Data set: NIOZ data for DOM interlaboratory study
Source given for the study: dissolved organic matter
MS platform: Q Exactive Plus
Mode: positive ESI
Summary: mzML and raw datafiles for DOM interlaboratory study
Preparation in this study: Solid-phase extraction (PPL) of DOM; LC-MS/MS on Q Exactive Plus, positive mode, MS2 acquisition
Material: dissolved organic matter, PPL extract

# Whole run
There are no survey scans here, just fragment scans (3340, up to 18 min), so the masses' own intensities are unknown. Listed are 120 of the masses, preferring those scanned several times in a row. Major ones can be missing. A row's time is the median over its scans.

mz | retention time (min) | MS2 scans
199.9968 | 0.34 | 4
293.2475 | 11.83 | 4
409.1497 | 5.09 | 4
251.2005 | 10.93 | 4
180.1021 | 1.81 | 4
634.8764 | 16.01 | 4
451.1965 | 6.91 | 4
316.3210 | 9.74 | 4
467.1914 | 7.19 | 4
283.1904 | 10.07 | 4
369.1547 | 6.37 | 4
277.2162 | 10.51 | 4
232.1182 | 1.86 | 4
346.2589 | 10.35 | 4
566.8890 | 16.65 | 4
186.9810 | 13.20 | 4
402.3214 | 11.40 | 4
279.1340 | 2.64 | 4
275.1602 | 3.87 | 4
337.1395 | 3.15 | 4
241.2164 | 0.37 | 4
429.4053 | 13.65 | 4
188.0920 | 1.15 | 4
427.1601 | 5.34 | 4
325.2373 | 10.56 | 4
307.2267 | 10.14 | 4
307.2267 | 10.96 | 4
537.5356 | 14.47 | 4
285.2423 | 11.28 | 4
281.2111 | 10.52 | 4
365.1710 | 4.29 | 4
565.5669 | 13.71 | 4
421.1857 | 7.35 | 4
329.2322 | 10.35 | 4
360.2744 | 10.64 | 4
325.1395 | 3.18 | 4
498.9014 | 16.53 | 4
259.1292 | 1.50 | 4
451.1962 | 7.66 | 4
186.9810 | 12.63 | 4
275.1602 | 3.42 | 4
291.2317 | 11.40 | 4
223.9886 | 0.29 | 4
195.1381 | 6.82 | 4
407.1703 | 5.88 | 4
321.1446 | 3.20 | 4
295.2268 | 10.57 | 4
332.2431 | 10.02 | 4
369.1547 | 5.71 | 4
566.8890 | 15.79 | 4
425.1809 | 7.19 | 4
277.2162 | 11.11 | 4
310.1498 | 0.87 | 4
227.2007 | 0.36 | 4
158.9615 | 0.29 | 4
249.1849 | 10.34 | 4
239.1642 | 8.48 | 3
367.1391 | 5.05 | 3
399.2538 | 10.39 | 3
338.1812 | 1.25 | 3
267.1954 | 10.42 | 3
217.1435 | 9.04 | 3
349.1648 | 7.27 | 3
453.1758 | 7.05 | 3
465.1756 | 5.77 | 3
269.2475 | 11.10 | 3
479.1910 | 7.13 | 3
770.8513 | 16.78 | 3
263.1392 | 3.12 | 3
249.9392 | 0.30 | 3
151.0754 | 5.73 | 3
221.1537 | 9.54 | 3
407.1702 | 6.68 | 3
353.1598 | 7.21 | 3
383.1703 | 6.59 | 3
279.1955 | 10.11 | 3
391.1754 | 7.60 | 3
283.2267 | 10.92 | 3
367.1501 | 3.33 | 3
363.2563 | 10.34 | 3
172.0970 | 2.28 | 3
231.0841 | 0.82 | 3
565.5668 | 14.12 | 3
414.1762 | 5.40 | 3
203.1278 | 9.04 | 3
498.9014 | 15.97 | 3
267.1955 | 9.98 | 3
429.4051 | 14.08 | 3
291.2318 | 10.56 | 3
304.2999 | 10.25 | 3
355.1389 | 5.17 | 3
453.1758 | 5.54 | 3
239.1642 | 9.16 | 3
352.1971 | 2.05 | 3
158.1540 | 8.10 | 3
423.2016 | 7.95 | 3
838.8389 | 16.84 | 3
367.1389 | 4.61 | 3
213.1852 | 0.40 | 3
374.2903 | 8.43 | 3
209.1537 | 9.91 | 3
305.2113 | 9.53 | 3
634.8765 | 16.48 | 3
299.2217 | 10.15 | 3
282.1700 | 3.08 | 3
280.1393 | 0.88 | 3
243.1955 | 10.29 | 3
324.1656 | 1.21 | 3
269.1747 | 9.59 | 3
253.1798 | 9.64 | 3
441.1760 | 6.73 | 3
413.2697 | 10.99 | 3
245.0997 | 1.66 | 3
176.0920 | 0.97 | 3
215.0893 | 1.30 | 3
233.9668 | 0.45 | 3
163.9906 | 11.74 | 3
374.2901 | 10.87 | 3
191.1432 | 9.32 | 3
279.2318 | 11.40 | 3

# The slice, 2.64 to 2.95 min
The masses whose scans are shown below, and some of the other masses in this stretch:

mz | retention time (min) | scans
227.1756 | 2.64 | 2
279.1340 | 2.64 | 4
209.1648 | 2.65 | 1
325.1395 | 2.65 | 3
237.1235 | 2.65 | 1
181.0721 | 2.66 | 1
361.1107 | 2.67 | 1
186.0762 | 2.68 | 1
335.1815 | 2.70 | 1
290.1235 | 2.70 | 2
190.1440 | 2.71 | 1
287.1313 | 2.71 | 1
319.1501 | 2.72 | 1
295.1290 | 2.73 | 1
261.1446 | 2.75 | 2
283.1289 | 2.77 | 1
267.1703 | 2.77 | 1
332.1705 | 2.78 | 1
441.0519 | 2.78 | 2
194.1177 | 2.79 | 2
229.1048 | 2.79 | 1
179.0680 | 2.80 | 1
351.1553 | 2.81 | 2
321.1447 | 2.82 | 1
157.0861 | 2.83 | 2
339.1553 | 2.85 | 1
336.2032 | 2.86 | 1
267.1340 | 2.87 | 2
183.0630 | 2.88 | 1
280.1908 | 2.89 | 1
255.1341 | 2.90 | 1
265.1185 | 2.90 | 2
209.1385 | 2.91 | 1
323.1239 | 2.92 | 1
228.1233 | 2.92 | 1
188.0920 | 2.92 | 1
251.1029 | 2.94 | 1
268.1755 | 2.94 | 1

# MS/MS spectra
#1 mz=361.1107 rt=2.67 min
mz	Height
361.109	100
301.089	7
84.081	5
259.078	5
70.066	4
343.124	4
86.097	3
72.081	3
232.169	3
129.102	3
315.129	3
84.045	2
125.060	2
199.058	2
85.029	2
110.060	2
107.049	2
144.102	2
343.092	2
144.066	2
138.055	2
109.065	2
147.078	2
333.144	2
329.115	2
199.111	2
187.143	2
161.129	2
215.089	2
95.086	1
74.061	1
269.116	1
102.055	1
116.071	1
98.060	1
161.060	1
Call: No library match. No formula scored well. Precursor loses C2H4O2 to 301.089, C6H10O5 to 199.058. Small ions: 144.066 C6H10NO3+, 138.055 C7H8NO2+, 129.102 C6H13N2O+, 125.060 C7H9O2+, 116.071 C5H10NO2+, 110.060 C6H8NO+, 109.065 C7H9O+, 107.049 C7H7O+, 102.055 C4H8NO2+, 98.060 C5H8NO+, 95.086 C7H11+, 86.097 C5H12N+, 85.029 C4H5O2+, 84.081 C5H10N+, 84.045 C4H6NO+, 74.061 C3H8NO+, 72.081 C4H10N+, 70.066 C4H8N+. Commonly read as 86.097 (leucine or isoleucine immonium), 84.081 (lysine or pipecolate immonium), 84.045 (glutamate or glutamine fragment), though other structures fit.

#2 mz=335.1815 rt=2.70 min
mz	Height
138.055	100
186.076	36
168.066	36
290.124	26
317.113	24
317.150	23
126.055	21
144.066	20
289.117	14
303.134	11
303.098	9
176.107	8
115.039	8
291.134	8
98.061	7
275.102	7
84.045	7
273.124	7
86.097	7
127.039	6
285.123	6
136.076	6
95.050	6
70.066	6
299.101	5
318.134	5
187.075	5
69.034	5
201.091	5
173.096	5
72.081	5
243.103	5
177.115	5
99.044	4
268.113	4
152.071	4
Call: Tentative composition C14H27N2O7+. Estimated probability 0.77. Class: Organooxygen compounds.
Peak assignments: 69.034 C4H5O+ | 70.066 C4H8N+ | 72.081 C4H10N+ | 84.045 C4H6NO+ | 86.097 C5H12N+ | 95.050 C6H7O+ | 98.061 C5H8NO+ | 99.044 C5H7O2+ | 115.039 C5H7O3+ | 126.055 C6H8NO2+ | 127.039 C6H7O3+ | 136.076 C8H10NO+ | 138.055 C7H8NO2+ | 144.066 C6H10NO3+ | 152.071 C8H10NO2+ | 168.066 C8H10NO3+ | 173.096 C12H13O+ | 176.107 C11H14NO+ | 186.076 C8H12NO4+ | 187.075 C12H11O2+ | 201.091 C13H13O2+ | 289.117 C12H19NO7+• | 290.124 C12H20NO7+

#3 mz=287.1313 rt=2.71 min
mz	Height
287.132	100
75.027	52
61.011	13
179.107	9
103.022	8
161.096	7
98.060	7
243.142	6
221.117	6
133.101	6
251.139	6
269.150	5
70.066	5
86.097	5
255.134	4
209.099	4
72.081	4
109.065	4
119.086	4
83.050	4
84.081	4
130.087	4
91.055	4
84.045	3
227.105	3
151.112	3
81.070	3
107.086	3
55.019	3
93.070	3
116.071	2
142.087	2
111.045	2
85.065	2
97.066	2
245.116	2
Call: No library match. No formula scored well. Precursor loses CO2 to 243.142. Small ions: 151.112 C10H15O+, 133.101 C10H13+, 130.087 C6H12NO2+, 119.086 C9H11+, 109.065 C7H9O+, 107.086 C8H11+, 98.060 C5H8NO+, 91.055 C7H7+, 86.097 C5H12N+, 84.081 C5H10N+, 84.045 C4H6NO+, 83.050 C5H7O+, 81.070 C6H9+, 72.081 C4H10N+, 70.066 C4H8N+.

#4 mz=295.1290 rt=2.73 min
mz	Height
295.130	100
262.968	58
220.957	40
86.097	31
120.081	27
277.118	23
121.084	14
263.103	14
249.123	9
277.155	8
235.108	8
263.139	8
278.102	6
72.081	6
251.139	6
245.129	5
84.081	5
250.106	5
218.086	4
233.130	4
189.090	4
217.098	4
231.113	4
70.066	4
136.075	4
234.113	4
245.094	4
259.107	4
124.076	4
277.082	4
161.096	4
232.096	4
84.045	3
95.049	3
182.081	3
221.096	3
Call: Ion C14H19N2O5+, likely [M+H]+ of C14H18N2O5; structure open.

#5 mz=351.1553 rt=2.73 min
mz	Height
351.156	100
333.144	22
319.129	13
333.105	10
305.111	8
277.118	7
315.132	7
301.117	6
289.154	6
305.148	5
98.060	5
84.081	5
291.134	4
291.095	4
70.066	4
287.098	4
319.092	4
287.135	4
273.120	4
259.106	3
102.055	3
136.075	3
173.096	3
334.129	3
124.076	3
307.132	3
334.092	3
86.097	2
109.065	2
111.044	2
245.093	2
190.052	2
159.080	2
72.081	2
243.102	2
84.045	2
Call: Tentative composition C17H23N2O6+. This scan alone may not settle the call.

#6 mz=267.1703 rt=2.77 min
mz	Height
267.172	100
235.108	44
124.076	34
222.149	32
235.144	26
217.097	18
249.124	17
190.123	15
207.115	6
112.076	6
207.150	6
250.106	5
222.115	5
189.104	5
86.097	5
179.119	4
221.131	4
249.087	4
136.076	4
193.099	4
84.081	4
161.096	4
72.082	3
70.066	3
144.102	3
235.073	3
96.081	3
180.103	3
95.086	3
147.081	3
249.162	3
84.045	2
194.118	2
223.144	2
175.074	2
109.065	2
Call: Composition C14H23N2O3+; not identified further. Estimated probability 0.97.
Peak assignments: 70.066 C4H8N+ | 72.082 C4H10N+ | 84.045 C4H6NO+ | 84.081 C5H10N+ | 86.097 C5H12N+ | 95.086 C7H11+ | 96.081 C6H10N+ | 109.065 C7H9O+ | 112.076 C6H10NO+ | 124.076 C7H10NO+ | 136.076 C8H10NO+ | 144.102 C7H14NO2+ | 147.081 C10H11O+ | 161.096 C11H13O+ | 179.119 C10H15N2O+ | 180.103 C10H14NO2+ | 190.123 C12H16NO+ | 193.099 C10H13N2O2+ | 194.118 C11H16NO2+ | 207.150 C12H19N2O+ | 222.149 C13H20NO2+ | 223.144 C12H19N2O2+ | 235.144 C13H19N2O2+ | 267.172 C14H23N2O3+ (precursor)

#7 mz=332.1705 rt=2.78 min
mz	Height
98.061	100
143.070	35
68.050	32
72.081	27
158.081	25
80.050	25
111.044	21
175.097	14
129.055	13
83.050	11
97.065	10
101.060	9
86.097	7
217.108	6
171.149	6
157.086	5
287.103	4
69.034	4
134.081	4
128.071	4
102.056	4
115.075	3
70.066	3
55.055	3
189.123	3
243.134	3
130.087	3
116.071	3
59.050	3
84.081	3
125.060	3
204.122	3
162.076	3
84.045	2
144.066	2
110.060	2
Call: Ion C15H26NO7+, likely [M+H]+ of C15H25NO7; structure open. Estimated probability 0.79.
Peak assignments: 68.050 C4H6N+ | 69.034 C4H5O+ | 72.081 C4H10N+ | 80.050 C5H6N+ | 83.050 C5H7O+ | 86.097 C5H12N+ | 97.065 C6H9O+ | 98.061 C5H8NO+ | 101.060 C5H9O2+ | 111.044 C6H7O2+ | 129.055 C6H9O3+ | 134.081 C5H12NO3+ | 143.070 C7H11O3+ | 157.086 C8H13O3+ | 158.081 C7H12NO3+ | 175.097 C8H15O4+ | 217.108 C10H17O5+

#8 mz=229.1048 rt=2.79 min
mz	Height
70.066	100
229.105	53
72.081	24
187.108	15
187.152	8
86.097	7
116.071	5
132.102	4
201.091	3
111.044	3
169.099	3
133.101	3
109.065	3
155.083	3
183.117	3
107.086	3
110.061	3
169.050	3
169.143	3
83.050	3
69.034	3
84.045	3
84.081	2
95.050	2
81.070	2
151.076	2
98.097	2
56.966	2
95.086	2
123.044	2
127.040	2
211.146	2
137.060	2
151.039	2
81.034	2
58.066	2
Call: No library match. No formula scored well. Small ions: 86.097 C5H12N+, 72.081 C4H10N+, 70.066 C4H8N+. Commonly read as 70.066 (proline immonium), though other structures fit.

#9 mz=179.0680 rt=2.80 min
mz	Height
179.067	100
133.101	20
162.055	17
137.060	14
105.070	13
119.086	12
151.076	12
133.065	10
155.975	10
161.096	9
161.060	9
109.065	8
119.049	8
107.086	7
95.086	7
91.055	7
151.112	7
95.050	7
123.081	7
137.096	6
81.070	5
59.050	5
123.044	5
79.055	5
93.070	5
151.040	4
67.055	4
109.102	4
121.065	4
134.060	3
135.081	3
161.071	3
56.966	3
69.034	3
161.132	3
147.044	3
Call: Tentative composition C8H12NaO3+.

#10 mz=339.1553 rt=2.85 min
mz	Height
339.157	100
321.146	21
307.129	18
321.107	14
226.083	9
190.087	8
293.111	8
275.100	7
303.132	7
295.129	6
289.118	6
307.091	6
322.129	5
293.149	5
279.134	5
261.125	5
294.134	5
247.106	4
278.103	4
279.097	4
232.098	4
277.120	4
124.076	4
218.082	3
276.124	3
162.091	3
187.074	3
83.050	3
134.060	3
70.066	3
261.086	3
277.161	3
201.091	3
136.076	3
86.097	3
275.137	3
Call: Tentative composition C16H23N2O6+. Estimated probability 0.55.
Peak assignments: 70.066 C4H8N+ | 83.050 C5H7O+ | 86.097 C5H12N+ | 124.076 C7H10NO+ | 134.060 C8H8NO+ | 136.076 C8H10NO+ | 162.091 C10H12NO+ | 190.087 C11H12NO2+ | 201.091 C13H13O2+ | 218.082 C12H12NO3+ | 232.098 C13H14NO3+ | 276.124 C15H18NO4+ | 277.120 C14H17N2O4+ | 278.103 C14H16NO5+ | 279.134 C14H19N2O4+ | 289.118 C15H17N2O4+ | 293.149 C15H21N2O4+ | 294.134 C15H20NO5+ | 295.129 C14H19N2O5+ | 307.129 C15H19N2O5+ | 321.146 C16H21N2O5+ | 322.129 C16H20NO6+ | 339.157 C16H23N2O6+ (precursor)
Structure candidates for C16H22N2O6 [M+H]+, most likely first: Pyriferine b, C=C1CCC(OC)C(=O)C1=C(O)C1(C)NC(=O)CCC(N)C(=O)O1 (0.11) | other (0.89)

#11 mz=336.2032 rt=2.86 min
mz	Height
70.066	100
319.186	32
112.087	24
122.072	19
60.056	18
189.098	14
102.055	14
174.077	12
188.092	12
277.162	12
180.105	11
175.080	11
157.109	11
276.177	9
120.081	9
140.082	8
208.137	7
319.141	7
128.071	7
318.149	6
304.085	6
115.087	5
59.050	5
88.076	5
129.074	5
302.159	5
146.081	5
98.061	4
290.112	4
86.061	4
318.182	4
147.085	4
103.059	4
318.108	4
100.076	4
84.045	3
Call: Ion C16H26N5O3+, likely [M+H]+ of C16H25N5O3; structure open. Estimated probability 0.92. Class: Carboxylic acids and derivatives. This scan alone may not settle the call.
Peak assignments: 59.050 C3H7O+ | 70.066 C4H8N+ | 88.076 C4H10NO+ | 98.061 C5H8NO+ | 102.055 C4H8NO2+ | 112.087 C5H10N3+ | 115.087 C5H11N2O+ | 120.081 C8H10N+ | 122.072 C6H8N3+ | 128.071 C6H10NO2+ | 140.082 C6H10N3O+ | 146.081 C6H12NO3+ | 157.109 C6H13N4O+ | 189.098 C6H13N4O3+

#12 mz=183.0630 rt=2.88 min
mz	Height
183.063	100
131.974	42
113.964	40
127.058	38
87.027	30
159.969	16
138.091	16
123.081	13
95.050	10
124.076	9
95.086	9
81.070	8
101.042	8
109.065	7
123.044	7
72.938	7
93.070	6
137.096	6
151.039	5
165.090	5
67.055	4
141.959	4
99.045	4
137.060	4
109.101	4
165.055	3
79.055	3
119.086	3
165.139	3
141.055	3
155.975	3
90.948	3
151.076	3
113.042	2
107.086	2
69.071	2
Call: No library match. No formula scored well. Small ions: 141.055 C7H9O3+, 99.045 C5H7O2+, 81.070 C6H9+, 69.071 C5H9+, 67.055 C5H7+.

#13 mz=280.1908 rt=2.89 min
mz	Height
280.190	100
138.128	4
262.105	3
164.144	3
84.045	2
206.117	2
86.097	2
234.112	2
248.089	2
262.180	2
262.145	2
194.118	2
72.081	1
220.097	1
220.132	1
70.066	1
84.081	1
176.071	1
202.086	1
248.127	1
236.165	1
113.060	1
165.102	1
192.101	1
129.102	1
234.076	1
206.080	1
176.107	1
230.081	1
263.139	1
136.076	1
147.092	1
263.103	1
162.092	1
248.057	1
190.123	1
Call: Composition C16H26NO3+; not identified further.

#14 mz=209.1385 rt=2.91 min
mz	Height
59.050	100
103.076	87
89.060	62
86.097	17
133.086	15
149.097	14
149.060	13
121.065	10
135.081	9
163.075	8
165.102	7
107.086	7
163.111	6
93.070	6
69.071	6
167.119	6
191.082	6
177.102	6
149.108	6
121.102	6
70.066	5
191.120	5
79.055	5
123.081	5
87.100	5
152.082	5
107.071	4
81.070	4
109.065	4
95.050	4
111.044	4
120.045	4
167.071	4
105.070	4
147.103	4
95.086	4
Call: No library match. No formula scored well. Small ions: 133.086 C6H13O3+, 103.076 C5H11O2+, 89.060 C4H9O2+, 86.097 C5H12N+, 70.066 C4H8N+, 69.071 C5H9+. Commonly read as 89.060 (polyethylene glycol unit), 86.097 (leucine or isoleucine immonium), though other structures fit.

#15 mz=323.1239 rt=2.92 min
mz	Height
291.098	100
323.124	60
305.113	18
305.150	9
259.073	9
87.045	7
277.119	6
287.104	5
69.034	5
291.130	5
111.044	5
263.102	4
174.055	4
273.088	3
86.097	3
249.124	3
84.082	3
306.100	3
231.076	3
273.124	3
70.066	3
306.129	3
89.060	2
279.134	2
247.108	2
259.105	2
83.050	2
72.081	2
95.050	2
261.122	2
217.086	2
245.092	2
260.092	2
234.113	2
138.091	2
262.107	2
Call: Composition C15H19N2O6+; not identified further. Estimated probability 0.99.
Peak assignments: 69.034 C4H5O+ | 87.045 C4H7O2+ | 111.044 C6H7O2+ | 259.073 C13H11N2O4+ | 277.119 C14H17N2O4+ | 287.104 C15H15N2O4+ | 291.098 C14H15N2O5+ | 323.124 C15H19N2O6+ (precursor)

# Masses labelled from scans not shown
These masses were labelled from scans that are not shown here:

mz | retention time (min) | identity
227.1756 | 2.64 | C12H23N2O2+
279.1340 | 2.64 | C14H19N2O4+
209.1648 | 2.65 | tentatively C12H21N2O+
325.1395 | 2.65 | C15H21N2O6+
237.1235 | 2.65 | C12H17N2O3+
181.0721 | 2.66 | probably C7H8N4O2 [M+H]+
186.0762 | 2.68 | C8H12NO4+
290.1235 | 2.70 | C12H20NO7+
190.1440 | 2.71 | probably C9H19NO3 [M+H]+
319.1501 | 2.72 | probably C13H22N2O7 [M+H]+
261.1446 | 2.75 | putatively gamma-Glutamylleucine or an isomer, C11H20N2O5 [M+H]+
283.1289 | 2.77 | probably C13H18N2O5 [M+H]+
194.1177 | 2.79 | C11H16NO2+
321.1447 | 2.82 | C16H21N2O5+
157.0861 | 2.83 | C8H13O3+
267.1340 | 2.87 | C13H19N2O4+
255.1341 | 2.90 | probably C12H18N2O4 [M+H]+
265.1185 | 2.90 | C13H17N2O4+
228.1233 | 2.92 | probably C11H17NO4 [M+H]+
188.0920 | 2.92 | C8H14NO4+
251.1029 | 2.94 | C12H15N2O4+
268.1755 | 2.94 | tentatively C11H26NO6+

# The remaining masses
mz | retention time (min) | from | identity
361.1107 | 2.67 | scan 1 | unlabelled
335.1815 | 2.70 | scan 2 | tentatively C14H27N2O7+
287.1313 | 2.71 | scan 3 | unlabelled
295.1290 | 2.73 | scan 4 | probably C14H18N2O5 [M+H]+
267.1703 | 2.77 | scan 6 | C14H23N2O3+
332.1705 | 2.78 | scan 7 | probably C15H25NO7 [M+H]+
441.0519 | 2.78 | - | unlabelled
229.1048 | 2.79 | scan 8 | unlabelled
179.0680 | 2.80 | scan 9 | tentatively C8H12NaO3+
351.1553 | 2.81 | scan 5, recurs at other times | tentatively C17H23N2O6+ (perhaps background, or a peak's tail)
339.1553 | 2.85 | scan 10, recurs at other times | tentatively C16H23N2O6+ (perhaps background, or a peak's tail)
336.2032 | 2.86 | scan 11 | probably C16H25N5O3 [M+H]+
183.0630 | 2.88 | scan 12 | unlabelled
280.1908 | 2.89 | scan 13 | probably C16H26NO3+
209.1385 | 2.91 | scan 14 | unlabelled
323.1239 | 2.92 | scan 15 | C15H19N2O6+